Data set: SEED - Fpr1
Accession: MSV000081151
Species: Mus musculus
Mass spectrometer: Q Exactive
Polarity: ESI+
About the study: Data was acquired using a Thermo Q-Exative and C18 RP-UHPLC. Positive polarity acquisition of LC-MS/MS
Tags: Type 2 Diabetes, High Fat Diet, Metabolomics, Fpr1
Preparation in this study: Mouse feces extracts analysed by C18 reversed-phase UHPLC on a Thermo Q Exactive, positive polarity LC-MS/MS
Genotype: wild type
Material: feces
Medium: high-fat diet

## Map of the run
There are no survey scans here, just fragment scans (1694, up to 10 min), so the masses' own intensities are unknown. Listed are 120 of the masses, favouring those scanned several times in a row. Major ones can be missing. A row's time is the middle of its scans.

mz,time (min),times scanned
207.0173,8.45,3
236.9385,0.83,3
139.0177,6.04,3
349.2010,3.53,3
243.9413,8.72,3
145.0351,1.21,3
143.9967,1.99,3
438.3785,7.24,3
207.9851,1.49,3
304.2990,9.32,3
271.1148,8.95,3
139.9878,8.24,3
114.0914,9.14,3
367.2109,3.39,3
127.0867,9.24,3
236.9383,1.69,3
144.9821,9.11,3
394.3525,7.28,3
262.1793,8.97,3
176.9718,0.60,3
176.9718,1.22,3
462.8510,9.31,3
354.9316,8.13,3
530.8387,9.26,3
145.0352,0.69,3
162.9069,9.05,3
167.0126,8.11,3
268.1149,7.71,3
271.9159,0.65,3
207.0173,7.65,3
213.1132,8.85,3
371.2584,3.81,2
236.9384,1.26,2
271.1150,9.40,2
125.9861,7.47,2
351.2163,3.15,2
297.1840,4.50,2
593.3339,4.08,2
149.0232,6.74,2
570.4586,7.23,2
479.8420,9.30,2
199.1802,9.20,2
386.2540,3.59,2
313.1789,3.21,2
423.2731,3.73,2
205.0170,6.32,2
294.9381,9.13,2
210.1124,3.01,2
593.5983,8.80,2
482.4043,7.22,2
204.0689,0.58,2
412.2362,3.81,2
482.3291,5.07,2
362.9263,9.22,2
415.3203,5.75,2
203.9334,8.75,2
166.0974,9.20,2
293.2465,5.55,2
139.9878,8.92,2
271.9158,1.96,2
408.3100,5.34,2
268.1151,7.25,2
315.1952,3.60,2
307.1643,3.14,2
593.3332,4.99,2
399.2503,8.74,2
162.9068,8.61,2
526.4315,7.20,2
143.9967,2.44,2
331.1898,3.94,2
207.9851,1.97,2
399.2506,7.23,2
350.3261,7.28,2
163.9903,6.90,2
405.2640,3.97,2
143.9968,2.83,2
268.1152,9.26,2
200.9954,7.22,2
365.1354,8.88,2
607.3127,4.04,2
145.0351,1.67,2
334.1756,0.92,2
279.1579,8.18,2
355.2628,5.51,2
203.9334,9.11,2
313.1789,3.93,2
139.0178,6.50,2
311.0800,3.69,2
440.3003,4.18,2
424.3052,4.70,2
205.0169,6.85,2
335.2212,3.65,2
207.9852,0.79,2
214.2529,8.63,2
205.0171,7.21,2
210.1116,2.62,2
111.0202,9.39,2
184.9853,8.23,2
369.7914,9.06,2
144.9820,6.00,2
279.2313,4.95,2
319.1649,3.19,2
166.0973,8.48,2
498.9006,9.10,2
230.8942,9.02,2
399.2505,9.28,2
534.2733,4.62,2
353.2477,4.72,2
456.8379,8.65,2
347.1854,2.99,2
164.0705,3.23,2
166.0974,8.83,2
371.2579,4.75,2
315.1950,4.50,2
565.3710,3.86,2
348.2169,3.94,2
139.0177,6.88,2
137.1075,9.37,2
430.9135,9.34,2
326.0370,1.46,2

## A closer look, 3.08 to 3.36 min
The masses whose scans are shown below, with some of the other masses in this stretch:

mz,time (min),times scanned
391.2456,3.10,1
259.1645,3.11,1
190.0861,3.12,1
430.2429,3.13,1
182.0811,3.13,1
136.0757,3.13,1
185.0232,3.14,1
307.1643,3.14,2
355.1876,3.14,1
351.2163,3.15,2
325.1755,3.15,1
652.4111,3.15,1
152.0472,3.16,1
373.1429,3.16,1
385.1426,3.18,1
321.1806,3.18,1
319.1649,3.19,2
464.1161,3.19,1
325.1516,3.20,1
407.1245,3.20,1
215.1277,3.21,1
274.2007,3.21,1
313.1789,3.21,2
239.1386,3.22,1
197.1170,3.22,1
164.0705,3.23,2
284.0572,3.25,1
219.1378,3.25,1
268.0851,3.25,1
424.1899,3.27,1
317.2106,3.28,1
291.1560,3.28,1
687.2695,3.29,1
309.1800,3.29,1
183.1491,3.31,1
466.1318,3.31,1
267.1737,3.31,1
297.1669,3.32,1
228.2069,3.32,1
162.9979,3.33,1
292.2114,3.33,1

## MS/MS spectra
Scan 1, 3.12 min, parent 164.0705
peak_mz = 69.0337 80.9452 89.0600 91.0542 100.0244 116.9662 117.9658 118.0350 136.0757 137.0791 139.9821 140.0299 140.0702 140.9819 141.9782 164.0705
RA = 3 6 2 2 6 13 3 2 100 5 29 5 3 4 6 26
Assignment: The ion is C9H10NO2+. Another ion of the same compound would help confirm this. Estimated probability 0.97.
Annotated peaks: 136.0757: C8H10NO+ loss of CO; 164.0705: C9H10NO2+ precursor

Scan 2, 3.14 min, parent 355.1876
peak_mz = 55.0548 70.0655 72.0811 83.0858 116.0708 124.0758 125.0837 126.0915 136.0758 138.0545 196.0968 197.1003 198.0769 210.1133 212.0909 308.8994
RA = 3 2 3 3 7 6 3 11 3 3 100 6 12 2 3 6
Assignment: Ion formula probably C20H28NaO4+. Another ion of the same compound would help confirm this. Some main peaks are unassigned, so the spectrum may be mixed.

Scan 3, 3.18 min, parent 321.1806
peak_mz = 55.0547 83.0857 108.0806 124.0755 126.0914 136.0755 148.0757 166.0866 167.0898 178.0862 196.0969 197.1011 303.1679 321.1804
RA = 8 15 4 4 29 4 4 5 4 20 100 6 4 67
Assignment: Ion formula probably C17H25N2O4+. Estimated probability 0.81.
Annotated peaks: 55.0547: C4H7+; 83.0857: C6H11+; 126.0914: C7H12NO+; 166.0866: C9H12NO2+; 178.0862: C10H12NO2+; 196.0969: C10H14NO3+; 321.1804: C17H25N2O4+ precursor

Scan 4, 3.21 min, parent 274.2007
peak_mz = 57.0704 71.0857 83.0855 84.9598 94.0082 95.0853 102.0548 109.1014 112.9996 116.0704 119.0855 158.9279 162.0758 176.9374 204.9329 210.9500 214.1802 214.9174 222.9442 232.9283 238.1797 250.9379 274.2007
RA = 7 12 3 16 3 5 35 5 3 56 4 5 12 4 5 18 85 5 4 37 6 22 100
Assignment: Ion C14H28NO4+, likely [M+H]+ of C14H27NO4; structure open. Estimated probability 0.81.
Annotated peaks: 57.0704: C4H9+; 71.0857: C5H11+; 95.0853: C7H11+; 102.0548: C4H8NO2+; 109.1014: C8H13+; 116.0704: C5H10NO2+; 119.0855: C9H11+; 162.0758: C6H12NO4+; 214.1802: C12H24NO2+ loss of C2H4O2; 238.1797: C14H24NO2+ loss of 2 H2O; 274.2007: C14H28NO4+ precursor

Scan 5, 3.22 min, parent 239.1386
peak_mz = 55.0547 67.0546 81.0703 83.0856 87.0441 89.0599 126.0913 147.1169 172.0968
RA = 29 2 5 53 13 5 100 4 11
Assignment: Ion formula probably C12H19N2O3+. Estimated probability 0.80.
Annotated peaks: 55.0547: C4H7+; 81.0703: C6H9+; 83.0856: C6H11+; 87.0441: C4H7O2+; 126.0913: C7H12NO+; 147.1169: C11H15+ loss of CH4N2O3; 172.0968: C8H14NO3+ loss of C4H5N

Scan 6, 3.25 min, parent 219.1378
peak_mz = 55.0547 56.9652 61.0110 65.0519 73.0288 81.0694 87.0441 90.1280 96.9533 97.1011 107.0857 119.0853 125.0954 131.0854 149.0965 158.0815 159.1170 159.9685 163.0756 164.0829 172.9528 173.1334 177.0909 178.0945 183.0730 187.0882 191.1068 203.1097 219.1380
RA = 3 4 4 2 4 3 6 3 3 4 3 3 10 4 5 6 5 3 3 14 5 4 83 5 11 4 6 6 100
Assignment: The ion is C14H19O2+. Estimated probability 0.98.
Annotated peaks: 73.0288: C3H5O2+; 87.0441: C4H7O2+; 97.1011: C7H13+; 107.0857: C8H11+; 125.0954: C8H13O+ loss of C6H6O; 131.0854: C10H11+ loss of C4H8O2; 149.0965: C10H13O+ loss of C4H6O; 159.1170: C12H15+ loss of C2H4O2; 163.0756: C10H11O2+ loss of C4H8; 164.0829: C10H12O2+•; 173.1334: C13H17+ loss of CH2O2; 177.0909: C11H13O2+ loss of C3H6; 191.1068: C12H15O2+ loss of C2H4; 219.1380: C14H19O2+ precursor

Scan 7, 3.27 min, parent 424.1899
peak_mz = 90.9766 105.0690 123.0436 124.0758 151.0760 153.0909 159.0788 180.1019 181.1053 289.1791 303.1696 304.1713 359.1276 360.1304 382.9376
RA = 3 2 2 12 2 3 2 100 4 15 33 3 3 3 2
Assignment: Formula candidates: C20H30N3O5S+, score 0.31. By mass alone: 124.0758 C7H10NO+.

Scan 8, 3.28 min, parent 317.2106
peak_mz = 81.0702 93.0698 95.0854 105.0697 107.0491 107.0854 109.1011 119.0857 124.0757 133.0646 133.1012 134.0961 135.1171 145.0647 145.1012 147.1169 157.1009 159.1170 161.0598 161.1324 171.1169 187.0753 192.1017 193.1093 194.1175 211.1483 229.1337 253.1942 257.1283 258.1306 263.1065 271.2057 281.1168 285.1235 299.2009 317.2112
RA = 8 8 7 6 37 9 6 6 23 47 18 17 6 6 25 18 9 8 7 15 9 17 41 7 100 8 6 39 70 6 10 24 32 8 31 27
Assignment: The ion is C20H29O3+.

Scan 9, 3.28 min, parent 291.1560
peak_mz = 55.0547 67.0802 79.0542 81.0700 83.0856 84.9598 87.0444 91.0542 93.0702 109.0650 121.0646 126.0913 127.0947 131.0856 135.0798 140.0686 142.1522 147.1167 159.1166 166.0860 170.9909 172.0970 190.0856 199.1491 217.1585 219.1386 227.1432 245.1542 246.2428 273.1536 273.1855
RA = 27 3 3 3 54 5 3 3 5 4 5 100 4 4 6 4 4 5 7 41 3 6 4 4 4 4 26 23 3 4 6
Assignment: Ion formula probably C15H24NaO4+. This scan alone may not settle the call. Some main peaks are unassigned, so the spectrum may be mixed.

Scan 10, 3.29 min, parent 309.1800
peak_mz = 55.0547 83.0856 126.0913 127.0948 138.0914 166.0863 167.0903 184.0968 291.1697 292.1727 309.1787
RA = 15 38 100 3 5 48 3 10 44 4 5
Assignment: Level 4: C16H24N2O4 | [M+H]+.
Annotated peaks: 55.0547: C4H7+; 83.0856: C6H11+; 126.0913: C7H12NO+; 138.0914: C8H12NO+; 166.0863: C9H12NO2+; 184.0968: C9H14NO3+; 291.1697: C16H23N2O3+ loss of H2O; 309.1787: C16H25N2O4+ precursor

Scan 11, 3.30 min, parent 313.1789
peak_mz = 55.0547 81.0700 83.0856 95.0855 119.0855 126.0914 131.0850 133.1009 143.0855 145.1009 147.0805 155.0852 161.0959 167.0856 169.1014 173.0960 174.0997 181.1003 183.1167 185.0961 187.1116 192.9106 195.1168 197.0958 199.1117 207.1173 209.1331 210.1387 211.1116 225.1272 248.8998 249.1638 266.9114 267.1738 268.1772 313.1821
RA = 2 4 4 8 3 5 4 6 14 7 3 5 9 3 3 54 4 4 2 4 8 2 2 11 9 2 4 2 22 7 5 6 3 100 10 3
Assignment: The ion is C20H25O3+. Estimated probability 1.00.
Annotated peaks: 83.0856: C6H11+; 95.0855: C7H11+; 133.1009: C10H13+; 143.0855: C11H11+; 145.1009: C11H13+; 155.0852: C12H11+; 161.0959: C11H13O+; 173.0960: C12H13O+; 185.0961: C13H13O+; 187.1116: C13H15O+; 197.0958: C14H13O+; 199.1117: C14H15O+; 211.1116: C15H15O+; 225.1272: C16H17O+ loss of C4H8O2; 249.1638: C19H21+ loss of CH2O2 + H2O; 267.1738: C19H23O+ loss of CH2O2; 313.1821: C20H25O3+ precursor

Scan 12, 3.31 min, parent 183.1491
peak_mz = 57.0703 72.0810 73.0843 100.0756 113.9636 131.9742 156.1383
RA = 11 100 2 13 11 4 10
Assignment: The ion is C10H19N2O+. Estimated probability 1.00.
Annotated peaks: 57.0703: C4H9+; 72.0810: C4H10N+; 100.0756: C5H10NO+ loss of C5H9N; 156.1383: C9H18NO+ loss of HCN

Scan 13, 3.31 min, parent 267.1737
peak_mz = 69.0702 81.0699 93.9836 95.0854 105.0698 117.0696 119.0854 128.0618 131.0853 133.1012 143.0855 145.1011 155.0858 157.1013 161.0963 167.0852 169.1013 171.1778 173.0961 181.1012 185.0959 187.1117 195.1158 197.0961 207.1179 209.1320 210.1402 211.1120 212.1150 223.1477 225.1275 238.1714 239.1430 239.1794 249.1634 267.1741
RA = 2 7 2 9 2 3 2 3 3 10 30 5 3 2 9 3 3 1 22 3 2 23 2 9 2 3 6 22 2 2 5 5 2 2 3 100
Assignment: The ion is C19H23O+. Estimated probability 0.99.
Annotated peaks: 69.0702: C5H9+; 81.0699: C6H9+; 95.0854: C7H11+; 105.0698: C8H9+; 117.0696: C9H9+; 119.0854: C9H11+; 131.0853: C10H11+; 133.1012: C10H13+; 143.0855: C11H11+; 145.1011: C11H13+; 155.0858: C12H11+; 157.1013: C12H13+; 161.0963: C11H13O+; 167.0852: C13H11+; 169.1013: C13H13+ loss of C6H10O; 173.0961: C12H13O+ loss of C7H10; 181.1012: C14H13+ loss of C5H10O; 185.0959: C13H13O+ loss of C6H10; 187.1117: C13H15O+ loss of C6H8; 195.1158: C15H15+ loss of C4H8O; 197.0961: C14H13O+ loss of C5H10; 209.1320: C16H17+ loss of C3H6O; 210.1402: C16H18+•; 211.1120: C15H15O+ loss of C4H8; 223.1477: C17H19+ loss of C2H4O; 225.1275: C16H17O+ loss of C3H6; 238.1714: C18H22+•; 239.1430: C17H19O+ loss of C2H4; 239.1794: C18H23+ loss of CO; 249.1634: C19H21+ loss of H2O; 267.1741: C19H23O+ precursor

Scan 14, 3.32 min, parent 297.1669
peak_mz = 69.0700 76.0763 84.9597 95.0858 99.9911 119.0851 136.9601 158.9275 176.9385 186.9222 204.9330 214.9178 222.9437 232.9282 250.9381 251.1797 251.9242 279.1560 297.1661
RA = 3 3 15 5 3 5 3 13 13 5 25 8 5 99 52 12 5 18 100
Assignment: The ion is C14H26NaO5+. Another ion of the same compound would help confirm this. Some main peaks are unassigned, so the spectrum may be mixed.

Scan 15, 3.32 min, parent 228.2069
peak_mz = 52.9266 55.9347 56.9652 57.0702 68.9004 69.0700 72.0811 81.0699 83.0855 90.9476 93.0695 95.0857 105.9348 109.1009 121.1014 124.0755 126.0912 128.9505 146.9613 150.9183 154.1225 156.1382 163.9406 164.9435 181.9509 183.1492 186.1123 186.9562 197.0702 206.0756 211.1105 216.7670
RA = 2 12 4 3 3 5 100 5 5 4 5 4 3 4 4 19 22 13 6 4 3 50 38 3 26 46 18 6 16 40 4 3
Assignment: Ion formula probably C12H26N3O+. Estimated probability 0.53.
Annotated peaks: 69.0700: C5H9+; 72.0811: C4H10N+; 81.0699: C6H9+; 83.0855: C6H11+; 93.0695: C7H9+; 124.0755: C7H10NO+; 126.0912: C7H12NO+; 156.1382: C9H18NO+ loss of C3H8N2; 183.1492: C10H19N2O+ loss of C2H7N

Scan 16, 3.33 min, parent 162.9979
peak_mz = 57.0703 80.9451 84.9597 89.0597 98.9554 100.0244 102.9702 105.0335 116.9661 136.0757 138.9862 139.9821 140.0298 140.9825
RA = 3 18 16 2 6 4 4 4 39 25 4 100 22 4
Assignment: Reads as inorganic or metal-containing ion. Estimated probability 0.80.

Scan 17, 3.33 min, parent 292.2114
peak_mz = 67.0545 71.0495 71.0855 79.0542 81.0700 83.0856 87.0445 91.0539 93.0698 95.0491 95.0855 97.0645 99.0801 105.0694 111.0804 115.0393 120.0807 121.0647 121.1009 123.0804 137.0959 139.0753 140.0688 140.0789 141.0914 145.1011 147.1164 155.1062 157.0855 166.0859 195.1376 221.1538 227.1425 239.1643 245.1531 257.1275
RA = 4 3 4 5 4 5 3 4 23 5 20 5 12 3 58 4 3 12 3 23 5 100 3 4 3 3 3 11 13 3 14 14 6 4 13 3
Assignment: Ion C14H30NO5+, likely [M+NH4]+ of C14H26O5; structure open. Estimated probability 0.93.
Annotated peaks: 67.0545: C5H7+; 71.0855: C5H11+; 79.0542: C6H7+; 83.0856: C6H11+; 91.0539: C7H7+; 93.0698: C7H9+; 95.0491: C6H7O+; 95.0855: C7H11+; 97.0645: C6H9O+; 99.0801: C6H11O+; 111.0804: C7H11O+; 121.0647: C8H9O+; 123.0804: C8H11O+; 137.0959: C9H13O+; 139.0753: C8H11O2+; 155.1062: C9H15O2+; 157.0855: C8H13O3+; 195.1376: C12H19O2+; 221.1538: C14H21O2+
Ranked candidates for C14H26O5 [M+NH4]+: CCCCCC(O)C1CC(O)C(CCCC(=O)O)O1 0.15; other 0.85

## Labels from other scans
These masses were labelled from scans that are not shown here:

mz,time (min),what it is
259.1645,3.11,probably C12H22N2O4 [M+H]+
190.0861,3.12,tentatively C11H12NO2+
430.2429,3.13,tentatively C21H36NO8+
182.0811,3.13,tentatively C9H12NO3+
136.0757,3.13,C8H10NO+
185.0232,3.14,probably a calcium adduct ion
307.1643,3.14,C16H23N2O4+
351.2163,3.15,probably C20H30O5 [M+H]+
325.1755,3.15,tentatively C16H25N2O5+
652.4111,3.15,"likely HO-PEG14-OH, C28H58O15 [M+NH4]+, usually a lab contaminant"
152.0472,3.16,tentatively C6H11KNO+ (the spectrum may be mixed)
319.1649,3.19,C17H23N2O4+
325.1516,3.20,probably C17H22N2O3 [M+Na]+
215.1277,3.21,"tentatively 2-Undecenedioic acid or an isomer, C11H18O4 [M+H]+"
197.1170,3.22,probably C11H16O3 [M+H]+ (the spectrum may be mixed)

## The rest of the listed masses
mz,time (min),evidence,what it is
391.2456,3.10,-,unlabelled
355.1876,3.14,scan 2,tentatively C20H28NaO4+ (the spectrum may be mixed)
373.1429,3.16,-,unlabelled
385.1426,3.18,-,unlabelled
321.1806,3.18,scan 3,tentatively C17H25N2O4+
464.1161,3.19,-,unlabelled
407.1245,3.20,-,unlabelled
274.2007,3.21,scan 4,probably C14H27NO4 [M+H]+
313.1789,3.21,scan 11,C20H25O3+
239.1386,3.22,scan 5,tentatively C12H19N2O3+
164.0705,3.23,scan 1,probably C9H10NO2+
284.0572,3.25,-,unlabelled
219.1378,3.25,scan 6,C14H19O2+
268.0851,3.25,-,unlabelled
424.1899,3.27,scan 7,unlabelled
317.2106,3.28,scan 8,probably C20H29O3+
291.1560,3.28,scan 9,tentatively C15H24NaO4+ (the spectrum may be mixed)
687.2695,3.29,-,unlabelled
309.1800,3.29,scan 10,probably C16H24N2O4 [M+H]+
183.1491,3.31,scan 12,C10H19N2O+
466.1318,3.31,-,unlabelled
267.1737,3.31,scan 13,C19H23O+
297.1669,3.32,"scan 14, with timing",probably [M+Na]+ of the molecule that gives 292.2114 (C14H26O5)
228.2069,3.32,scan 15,tentatively C12H26N3O+
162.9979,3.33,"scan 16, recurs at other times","probably an inorganic or metal-containing ion (perhaps background, or a peak's tail)"
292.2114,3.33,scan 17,probably C14H26O5 [M+NH4]+

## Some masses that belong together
- At 3.33 min, 2 masses probably come from one molecule, C14H26O5: 292.2114 [M+NH4]+ and 297.1669 [M+Na]+.